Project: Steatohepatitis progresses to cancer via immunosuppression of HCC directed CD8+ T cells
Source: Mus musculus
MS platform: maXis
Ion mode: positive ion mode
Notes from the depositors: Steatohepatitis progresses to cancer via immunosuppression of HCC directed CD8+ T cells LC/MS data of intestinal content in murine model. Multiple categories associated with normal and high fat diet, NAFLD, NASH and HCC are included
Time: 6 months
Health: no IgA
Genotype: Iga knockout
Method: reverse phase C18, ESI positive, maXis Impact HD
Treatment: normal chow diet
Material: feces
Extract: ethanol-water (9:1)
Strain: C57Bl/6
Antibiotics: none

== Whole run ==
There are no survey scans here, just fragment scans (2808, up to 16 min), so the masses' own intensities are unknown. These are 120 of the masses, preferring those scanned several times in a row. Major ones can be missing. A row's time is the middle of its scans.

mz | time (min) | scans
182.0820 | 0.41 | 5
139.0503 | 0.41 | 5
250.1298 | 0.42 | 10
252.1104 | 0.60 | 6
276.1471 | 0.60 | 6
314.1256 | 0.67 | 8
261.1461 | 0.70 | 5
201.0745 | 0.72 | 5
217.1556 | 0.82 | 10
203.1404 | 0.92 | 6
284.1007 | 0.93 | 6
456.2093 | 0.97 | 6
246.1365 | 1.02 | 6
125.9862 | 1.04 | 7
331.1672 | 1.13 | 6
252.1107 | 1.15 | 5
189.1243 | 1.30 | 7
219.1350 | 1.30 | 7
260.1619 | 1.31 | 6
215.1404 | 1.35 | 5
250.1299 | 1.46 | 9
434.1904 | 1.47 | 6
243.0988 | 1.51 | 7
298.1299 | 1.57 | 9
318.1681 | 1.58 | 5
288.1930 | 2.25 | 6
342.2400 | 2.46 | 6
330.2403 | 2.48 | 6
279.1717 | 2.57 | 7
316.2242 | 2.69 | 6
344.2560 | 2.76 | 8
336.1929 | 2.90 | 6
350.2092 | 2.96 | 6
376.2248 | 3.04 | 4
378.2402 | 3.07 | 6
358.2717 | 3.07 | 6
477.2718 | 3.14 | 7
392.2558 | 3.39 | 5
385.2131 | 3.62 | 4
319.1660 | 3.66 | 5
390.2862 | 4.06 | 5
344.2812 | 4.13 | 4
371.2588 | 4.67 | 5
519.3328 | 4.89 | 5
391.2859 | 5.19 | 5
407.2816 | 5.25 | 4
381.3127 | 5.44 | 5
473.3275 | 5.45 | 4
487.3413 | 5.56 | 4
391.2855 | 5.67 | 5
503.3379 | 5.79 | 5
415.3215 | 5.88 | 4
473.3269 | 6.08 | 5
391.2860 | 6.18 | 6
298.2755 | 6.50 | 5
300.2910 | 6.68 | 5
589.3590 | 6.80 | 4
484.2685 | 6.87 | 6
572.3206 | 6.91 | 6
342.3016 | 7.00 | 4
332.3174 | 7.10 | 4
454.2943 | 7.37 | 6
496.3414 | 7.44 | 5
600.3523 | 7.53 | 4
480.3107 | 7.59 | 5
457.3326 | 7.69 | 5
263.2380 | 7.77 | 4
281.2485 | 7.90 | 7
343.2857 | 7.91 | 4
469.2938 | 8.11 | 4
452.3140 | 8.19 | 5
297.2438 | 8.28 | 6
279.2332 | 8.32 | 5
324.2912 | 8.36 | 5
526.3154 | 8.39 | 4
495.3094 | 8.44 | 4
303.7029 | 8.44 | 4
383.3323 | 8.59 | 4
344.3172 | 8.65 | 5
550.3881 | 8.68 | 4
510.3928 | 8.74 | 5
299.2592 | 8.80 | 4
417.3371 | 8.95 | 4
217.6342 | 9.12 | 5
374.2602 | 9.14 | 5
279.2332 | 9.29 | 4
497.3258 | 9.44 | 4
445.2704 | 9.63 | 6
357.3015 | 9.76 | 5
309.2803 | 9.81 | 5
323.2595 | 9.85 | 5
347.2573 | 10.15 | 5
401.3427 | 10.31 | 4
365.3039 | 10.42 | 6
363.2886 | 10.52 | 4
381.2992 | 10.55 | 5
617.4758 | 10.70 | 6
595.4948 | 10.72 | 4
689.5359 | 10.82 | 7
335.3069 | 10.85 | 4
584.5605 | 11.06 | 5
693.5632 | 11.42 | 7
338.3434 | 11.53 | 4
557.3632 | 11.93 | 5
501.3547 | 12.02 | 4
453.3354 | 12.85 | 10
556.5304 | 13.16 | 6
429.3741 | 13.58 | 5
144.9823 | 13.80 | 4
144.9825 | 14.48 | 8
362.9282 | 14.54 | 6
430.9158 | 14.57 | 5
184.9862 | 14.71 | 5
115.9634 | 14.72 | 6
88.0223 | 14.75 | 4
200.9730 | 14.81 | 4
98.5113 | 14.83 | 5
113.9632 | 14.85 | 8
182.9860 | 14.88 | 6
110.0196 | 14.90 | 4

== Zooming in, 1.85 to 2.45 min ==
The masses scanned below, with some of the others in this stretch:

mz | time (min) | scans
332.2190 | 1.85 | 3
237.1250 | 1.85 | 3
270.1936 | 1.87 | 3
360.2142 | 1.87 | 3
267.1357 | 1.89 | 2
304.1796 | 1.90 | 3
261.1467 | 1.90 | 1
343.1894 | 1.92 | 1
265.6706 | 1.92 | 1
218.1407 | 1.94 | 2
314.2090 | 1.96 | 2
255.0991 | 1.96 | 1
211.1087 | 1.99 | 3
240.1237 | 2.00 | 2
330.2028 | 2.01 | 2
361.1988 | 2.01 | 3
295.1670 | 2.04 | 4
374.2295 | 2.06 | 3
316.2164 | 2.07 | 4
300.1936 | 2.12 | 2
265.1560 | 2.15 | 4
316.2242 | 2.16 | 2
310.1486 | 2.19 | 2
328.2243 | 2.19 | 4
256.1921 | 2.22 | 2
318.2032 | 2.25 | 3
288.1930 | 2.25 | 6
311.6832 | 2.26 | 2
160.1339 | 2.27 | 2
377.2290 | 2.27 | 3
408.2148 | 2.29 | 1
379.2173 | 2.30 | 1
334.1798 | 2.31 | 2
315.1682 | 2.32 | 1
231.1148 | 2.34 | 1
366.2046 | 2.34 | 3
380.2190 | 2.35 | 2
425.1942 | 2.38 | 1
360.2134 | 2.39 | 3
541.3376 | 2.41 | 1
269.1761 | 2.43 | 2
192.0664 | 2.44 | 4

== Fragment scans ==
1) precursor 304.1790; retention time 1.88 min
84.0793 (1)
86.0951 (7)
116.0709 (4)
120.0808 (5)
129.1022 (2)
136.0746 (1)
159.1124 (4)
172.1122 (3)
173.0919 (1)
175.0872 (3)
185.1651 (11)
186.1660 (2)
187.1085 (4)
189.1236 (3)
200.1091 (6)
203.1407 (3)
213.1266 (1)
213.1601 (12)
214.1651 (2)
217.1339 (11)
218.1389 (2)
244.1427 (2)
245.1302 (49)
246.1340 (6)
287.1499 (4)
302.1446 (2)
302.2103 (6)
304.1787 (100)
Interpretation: Likely formula C15H21N5O2 ([M+H]+, ion C15H22N5O2+). (p = 0.78).
Peak formulas, by exact mass: 116.0709 C5H10NO2+; 120.0808 C8H10N+; 129.1022 C6H13N2O+; 159.1124 C7H15N2O2+; 172.1122 C12H14N+; 175.0872 C10H11N2O+; 217.1339 C13H17N2O+; 245.1302 C14H17N2O2+; 287.1499 C15H19N4O2+; 304.1787 C15H22N5O2+ (precursor)
Structure candidates for C15H21N5O2 [M+H]+, most likely first: N=C(N)NCCCC1NC(=O)C(Cc2ccccc2)NC1=O (43%); other (57%)

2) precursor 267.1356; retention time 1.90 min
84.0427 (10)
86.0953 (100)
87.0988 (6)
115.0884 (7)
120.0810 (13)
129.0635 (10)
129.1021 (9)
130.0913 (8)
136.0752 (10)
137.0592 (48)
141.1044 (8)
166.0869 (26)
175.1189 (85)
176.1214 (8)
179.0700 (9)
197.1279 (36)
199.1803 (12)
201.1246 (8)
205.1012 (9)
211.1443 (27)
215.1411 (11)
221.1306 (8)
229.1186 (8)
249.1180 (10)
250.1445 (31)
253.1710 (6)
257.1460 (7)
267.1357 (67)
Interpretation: Ion formula probably C13H19N2O4+.

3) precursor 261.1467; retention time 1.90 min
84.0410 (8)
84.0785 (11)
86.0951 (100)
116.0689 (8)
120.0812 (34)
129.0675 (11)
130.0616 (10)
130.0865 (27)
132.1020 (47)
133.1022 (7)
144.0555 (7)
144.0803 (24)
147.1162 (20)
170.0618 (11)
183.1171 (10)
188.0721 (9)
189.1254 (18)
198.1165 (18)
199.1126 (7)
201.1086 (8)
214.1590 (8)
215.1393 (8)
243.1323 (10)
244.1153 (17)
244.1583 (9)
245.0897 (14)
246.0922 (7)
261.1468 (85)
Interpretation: Small ions: 147.1162 C11H15+, 144.0555 C8H6N3+, 133.1022 C10H13+, 130.0865 C6H12NO2+. Formula: undetermined. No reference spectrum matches.

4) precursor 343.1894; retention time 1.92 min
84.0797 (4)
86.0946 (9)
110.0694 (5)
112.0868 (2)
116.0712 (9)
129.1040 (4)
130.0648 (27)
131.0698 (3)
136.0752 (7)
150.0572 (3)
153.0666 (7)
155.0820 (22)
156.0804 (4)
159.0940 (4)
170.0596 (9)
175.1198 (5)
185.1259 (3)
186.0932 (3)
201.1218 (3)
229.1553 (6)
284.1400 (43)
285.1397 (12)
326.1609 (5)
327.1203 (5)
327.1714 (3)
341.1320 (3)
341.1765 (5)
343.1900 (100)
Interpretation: Ion formula probably C17H23N6O2+. (p = 0.57).
Peak formulas, by exact mass: 112.0868 C5H10N3+; 116.0712 C5H10NO2+; 130.0648 C9H8N+; 136.0752 C8H10NO+; 153.0666 C7H9N2O2+; 155.0820 C7H11N2O2+; 156.0804 C11H10N+; 170.0596 C11H8NO+; 175.1198 C6H15N4O2+; 284.1400 C16H18N3O2+; 326.1609 C17H20N5O2+; 343.1900 C17H23N6O2+ (precursor)
Structure candidates for C17H22N6O2 [M+H]+, most likely first: NC(N)=NCCCC1NC(=O)C(Cc2c[nH]c3ccccc23)NC1=O (10%); other (90%)

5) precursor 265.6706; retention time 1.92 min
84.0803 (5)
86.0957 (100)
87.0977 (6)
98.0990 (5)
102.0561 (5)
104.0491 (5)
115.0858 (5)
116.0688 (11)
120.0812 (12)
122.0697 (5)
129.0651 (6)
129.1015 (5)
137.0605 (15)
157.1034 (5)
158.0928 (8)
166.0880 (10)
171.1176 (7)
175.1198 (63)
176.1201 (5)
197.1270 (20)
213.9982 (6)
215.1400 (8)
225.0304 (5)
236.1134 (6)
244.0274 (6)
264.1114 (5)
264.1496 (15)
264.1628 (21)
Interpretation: Formula: undetermined. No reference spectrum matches.

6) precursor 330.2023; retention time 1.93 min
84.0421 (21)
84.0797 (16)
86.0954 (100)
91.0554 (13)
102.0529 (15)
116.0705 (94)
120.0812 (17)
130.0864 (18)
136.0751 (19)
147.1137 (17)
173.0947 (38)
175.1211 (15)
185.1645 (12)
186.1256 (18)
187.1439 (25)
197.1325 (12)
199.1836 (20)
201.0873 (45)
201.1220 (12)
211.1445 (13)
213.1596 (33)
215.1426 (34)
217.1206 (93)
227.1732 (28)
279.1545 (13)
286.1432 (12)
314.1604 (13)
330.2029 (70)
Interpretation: Likely formula C15H27N3O5 ([M+H]+, ion C15H28N3O5+). This scan alone may not settle the call. (p = 0.81).
Peak formulas, by exact mass: 91.0554 C7H7+; 116.0705 C5H10NO2+; 120.0812 C8H10N+; 130.0864 C6H12NO2+; 136.0751 C8H10NO+; 147.1137 C6H15N2O2+; 173.0947 C10H11N3+•; 185.1645 C10H21N2O+; 187.1439 C9H19N2O2+; 201.0873 C8H13N2O4+; 211.1445 C11H19N2O2+; 213.1596 C11H21N2O2+; 215.1426 C13H17N3+•; 217.1206 C12H15N3O+•; 330.2029 C15H28N3O5+ (precursor)
Structure candidates for C15H27N3O5 [M+H]+, most likely first: Thr-Ile-Pro, CCC(C)C(NC(=O)C(N)C(C)O)C(=O)N1CCCC1C(=O)O (6%); Thr-Leu-Pro, CC(C)CC(NC(=O)C(N)C(C)O)C(=O)N1CCCC1C(=O)O (4%); Ile-Thr-Pro, CCC(C)C(N)C(=O)NC(C(=O)N1CCCC1C(=O)O)C(C)O (4%); Leu-Thr-Pro, CC(C)CC(N)C(=O)NC(C(=O)N1CCCC1C(=O)O)C(C)O (3%); other (83%)

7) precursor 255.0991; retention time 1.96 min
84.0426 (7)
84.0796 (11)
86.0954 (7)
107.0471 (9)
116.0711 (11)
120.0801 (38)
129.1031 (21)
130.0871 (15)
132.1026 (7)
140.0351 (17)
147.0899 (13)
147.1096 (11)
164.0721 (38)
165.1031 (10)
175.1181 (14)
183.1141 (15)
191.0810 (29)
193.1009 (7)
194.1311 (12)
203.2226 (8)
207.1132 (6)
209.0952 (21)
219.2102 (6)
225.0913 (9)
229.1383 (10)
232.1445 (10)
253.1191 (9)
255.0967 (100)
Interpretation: Small ions: 140.0351 C6H6NO3+, 130.0871 C6H12NO2+, 129.1031 C6H13N2O+, 116.0711 C5H10NO2+. Formula: undetermined. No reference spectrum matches.

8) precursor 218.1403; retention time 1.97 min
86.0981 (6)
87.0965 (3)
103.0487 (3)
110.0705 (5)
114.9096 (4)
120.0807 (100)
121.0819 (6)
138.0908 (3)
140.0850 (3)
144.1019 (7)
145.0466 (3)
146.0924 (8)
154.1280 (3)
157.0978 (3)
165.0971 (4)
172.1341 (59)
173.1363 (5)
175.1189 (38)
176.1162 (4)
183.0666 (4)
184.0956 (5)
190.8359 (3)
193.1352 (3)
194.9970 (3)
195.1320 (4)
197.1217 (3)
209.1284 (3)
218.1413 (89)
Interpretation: Neutral losses: CH2O2 to 172.1341. Small ions: 172.1341 C9H18NO2+. Formula: undetermined. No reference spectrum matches.

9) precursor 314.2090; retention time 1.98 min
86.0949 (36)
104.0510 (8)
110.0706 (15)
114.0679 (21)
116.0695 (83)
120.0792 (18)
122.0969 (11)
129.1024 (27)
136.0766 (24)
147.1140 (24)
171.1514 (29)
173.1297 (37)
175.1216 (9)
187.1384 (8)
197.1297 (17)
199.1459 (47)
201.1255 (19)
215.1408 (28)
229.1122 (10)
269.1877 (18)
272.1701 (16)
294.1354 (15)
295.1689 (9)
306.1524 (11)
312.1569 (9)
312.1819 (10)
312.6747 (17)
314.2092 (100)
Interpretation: Ion formula C15H28N3O4+; adduct and structure open. This scan alone may not settle the call.

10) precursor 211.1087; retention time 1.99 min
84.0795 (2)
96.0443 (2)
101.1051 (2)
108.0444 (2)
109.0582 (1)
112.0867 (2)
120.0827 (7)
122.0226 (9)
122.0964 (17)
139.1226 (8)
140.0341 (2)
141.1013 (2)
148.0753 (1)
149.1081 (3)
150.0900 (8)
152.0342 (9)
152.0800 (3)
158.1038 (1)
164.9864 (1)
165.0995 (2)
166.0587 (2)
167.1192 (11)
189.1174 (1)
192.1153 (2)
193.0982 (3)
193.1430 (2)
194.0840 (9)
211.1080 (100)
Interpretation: Ion formula probably C10H15N2O3+. This scan alone may not settle the call.

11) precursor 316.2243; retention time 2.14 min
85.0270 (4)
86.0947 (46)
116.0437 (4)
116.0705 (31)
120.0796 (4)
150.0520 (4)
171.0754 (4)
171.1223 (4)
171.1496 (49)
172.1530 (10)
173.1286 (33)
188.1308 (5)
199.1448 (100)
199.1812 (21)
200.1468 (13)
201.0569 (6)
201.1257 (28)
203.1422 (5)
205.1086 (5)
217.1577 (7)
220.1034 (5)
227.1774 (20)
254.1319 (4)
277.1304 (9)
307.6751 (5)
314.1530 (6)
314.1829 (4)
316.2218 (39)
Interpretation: Likely formula C15H29N3O4 ([M+H]+, ion C15H30N3O4+). (p = 0.95).
Peak formulas, by exact mass: 116.0705 C5H10NO2+; 150.0520 C3H8N3O4+; 171.1496 C9H19N2O+; 173.1286 C8H17N2O2+; 199.1448 C10H19N2O2+; 199.1812 C11H23N2O+; 201.1257 C12H15N3+•; 316.2218 C15H30N3O4+ (precursor)

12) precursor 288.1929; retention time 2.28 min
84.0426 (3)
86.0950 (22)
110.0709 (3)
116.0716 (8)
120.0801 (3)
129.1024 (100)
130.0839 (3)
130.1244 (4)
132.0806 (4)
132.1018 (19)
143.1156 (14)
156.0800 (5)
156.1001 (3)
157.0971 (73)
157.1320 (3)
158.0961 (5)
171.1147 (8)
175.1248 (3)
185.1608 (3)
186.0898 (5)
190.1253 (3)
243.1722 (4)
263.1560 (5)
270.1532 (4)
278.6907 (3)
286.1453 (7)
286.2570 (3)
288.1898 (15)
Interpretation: Likely formula C13H25N3O4 ([M+H]+, ion C13H26N3O4+). (p = 0.94).
Peak formulas, by exact mass: 116.0716 C5H10NO2+; 129.1024 C6H13N2O+; 132.1018 C6H14NO2+; 157.0971 C7H13N2O2+; 158.0961 C11H12N+; 288.1898 C13H26N3O4+ (precursor)

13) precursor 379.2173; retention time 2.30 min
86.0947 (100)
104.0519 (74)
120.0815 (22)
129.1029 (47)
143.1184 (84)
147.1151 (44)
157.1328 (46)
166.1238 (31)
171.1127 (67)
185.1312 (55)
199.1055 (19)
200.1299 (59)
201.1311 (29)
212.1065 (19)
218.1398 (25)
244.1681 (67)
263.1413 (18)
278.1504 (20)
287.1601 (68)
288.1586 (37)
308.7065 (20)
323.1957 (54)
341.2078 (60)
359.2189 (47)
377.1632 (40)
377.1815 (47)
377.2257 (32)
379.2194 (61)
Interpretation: Small ions: 166.1238 C10H16NO+, 143.1184 C7H15N2O+, 129.1029 C6H13N2O+, 120.0815 C8H10N+. Often a marker: 120.0815 (phenylalanine immonium); isomers are possible. Formula: undetermined. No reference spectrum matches.

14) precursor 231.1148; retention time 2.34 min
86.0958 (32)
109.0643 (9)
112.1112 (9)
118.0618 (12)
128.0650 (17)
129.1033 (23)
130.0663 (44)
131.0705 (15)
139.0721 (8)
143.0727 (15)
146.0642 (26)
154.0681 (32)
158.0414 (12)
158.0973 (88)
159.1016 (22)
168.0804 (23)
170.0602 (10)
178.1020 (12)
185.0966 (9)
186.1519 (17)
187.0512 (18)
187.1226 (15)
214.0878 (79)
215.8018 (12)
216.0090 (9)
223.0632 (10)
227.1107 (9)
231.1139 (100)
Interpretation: Tentatively Tetrahydroharman-3-carboxylic acid, CC1NC(C(=O)O)Cc2c1[nH]c1ccccc21 (C13H14N2O2, [M+H]+). (p = 0.65). Class: Harmala alkaloids. This scan alone may not settle the call.
Peak formulas, by exact mass: 109.0643 C7H9O+; 130.0663 C9H8N+; 143.0727 C10H9N+•; 158.0973 C11H12N+; 168.0804 C12H10N+; 170.0602 C11H8NO+; 187.0512 C10H7N2O2+; 187.1226 C12H15N2+; 214.0878 C13H12NO2+; 231.1139 C13H15N2O2+ (precursor)
Structure candidates for C13H14N2O2 [M+H]+, most likely first: Tetrahydroharman-3-carboxylic acid, CC1NC(C(=O)O)Cc2c1[nH]c1ccccc21 (65%); other (35%)

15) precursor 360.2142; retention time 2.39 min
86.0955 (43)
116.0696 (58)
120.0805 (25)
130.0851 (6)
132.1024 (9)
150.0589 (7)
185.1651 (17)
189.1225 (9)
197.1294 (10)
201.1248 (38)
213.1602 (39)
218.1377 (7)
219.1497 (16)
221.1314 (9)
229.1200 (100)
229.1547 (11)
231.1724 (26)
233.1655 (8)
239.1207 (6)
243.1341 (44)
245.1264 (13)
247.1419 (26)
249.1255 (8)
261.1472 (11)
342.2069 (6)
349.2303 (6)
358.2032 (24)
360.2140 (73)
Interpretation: Ion formula probably C16H30N3O6+. (p = 0.60).
Peak formulas, by exact mass: 120.0805 C8H10N+; 132.1024 C6H14NO2+; 185.1651 C10H21N2O+; 197.1294 C10H17N2O2+; 201.1248 C9H17N2O3+; 213.1602 C11H21N2O2+; 219.1497 C13H19N2O+; 229.1547 C11H21N2O3+; 231.1724 C14H21N3+•; 233.1655 C14H21N2O+; 243.1341 C11H19N2O4+; 261.1472 C14H19N3O2+•; 360.2140 C16H30N3O6+ (precursor)
Structure candidates for C16H29N3O6 [M+H]+, most likely first: Val-Glu-Ile, CCC(C)C(NC(=O)C(CCC(=O)O)NC(=O)C(N)C(C)C)C(=O)O (14%); Leu-Asp-Ile, CCC(C)C(NC(=O)C(CC(=O)O)NC(=O)C(N)CC(C)C)C(=O)O (7%); Val-Glu-Leu, CC(C)CC(NC(=O)C(CCC(=O)O)NC(=O)C(N)C(C)C)C(=O)O (6%); Glu-Val-Leu, CC(C)CC(NC(=O)C(NC(=O)C(N)CCC(=O)O)C(C)C)C(=O)O (6%); other (67%)

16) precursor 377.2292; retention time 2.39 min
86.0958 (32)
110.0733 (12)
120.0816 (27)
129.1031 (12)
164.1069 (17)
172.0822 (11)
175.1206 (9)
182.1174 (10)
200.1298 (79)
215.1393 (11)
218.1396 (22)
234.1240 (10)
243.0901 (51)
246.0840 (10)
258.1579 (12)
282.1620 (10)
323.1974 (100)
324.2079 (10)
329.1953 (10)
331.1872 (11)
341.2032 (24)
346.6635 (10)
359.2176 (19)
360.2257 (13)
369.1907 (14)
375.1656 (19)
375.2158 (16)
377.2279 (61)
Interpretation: Likely formula C17H32N2O7 ([M+H]+, ion C17H33N2O7+). This scan alone may not settle the call. (p = 0.74).
Peak formulas, by exact mass: 86.0958 C5H12N+; 120.0816 C8H10N+; 129.1031 C6H13N2O+; 164.1069 C10H14NO+; 182.1174 C10H16NO2+; 215.1393 C10H19N2O3+; 218.1396 C10H20NO4+; 323.1974 C17H27N2O4+; 331.1872 C15H27N2O6+; 359.2176 C17H31N2O6+; 377.2279 C17H33N2O7+ (precursor)

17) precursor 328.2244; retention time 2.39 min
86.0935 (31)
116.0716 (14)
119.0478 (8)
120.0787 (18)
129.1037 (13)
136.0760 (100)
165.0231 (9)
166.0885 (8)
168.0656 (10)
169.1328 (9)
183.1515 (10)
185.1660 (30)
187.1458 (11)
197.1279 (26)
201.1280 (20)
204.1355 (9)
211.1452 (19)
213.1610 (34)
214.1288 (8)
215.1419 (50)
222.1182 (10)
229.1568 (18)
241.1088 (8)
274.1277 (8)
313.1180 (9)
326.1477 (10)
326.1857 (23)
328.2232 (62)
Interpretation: Ion formula probably C16H30N3O4+. (p = 0.56).
Peak formulas, by exact mass: 116.0716 C5H10NO2+; 136.0760 C8H10NO+; 168.0656 C8H10NO3+; 185.1660 C10H21N2O+; 197.1279 C10H17N2O2+; 201.1280 C14H17O+; 204.1355 C8H18N3O3+; 211.1452 C11H19N2O2+; 213.1610 C11H21N2O2+; 215.1419 C13H17N3+•; 229.1568 C14H19N3+•; 328.2232 C16H30N3O4+ (precursor)

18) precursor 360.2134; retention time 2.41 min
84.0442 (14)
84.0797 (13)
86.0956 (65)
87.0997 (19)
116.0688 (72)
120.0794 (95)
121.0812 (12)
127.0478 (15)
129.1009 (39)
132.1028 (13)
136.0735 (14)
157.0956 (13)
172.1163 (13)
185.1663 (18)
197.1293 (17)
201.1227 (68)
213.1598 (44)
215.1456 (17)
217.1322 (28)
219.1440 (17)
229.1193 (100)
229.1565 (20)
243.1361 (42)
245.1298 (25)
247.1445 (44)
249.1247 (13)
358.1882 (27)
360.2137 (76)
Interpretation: Likely formula C16H29N3O6 ([M+H]+, ion C16H30N3O6+). This scan alone may not settle the call. (p = 0.90).
Peak formulas, by exact mass: 84.0442 C4H6NO+; 86.0956 C5H12N+; 132.1028 C6H14NO2+; 197.1293 C10H17N2O2+; 201.1227 C9H17N2O3+; 213.1598 C11H21N2O2+; 229.1193 C10H17N2O4+; 229.1565 C14H19N3+•; 243.1361 C14H17N3O+•; 245.1298 C14H17N2O2+; 247.1445 C14H19N2O2+; 249.1247 C13H17N2O3+; 360.2137 C16H30N3O6+ (precursor)

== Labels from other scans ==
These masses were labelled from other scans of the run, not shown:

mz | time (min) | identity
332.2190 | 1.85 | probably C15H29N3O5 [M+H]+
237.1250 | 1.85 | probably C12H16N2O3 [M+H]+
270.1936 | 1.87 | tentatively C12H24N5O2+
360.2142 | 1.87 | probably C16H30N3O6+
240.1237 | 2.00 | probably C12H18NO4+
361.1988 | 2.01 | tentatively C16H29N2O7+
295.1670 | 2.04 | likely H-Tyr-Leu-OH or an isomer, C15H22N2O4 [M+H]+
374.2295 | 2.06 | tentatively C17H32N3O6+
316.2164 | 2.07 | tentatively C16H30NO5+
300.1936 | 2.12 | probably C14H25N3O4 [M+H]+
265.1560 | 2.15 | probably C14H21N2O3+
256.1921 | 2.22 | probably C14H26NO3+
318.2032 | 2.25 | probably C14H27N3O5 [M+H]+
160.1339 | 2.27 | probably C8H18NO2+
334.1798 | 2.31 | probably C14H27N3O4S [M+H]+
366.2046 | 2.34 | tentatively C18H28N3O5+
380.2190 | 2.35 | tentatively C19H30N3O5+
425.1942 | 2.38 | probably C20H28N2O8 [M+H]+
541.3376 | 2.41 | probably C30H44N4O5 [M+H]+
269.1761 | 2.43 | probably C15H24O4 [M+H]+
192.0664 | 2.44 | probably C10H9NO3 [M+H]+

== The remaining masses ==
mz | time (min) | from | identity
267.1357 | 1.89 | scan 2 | tentatively C13H19N2O4+
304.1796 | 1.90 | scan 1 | probably C15H21N5O2 [M+H]+
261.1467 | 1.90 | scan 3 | unknown
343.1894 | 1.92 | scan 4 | tentatively C17H23N6O2+
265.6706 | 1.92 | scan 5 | unknown
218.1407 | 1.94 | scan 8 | unknown
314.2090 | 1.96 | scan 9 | probably C15H28N3O4+
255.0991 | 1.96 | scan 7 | unknown
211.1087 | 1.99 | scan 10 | tentatively C10H15N2O3+
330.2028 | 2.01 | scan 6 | probably C15H27N3O5 [M+H]+
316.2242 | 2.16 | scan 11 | probably C15H29N3O4 [M+H]+
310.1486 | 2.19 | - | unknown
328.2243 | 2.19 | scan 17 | tentatively C16H30N3O4+
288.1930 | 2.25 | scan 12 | probably C13H25N3O4 [M+H]+
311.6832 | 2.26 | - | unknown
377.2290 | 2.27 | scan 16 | probably C17H32N2O7 [M+H]+
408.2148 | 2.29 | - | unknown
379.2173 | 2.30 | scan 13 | unknown
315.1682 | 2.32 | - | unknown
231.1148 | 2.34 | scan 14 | tentatively Tetrahydroharman-3-carboxylic acid, C13H14N2O2 [M+H]+
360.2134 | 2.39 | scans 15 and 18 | probably C16H29N3O6 [M+H]+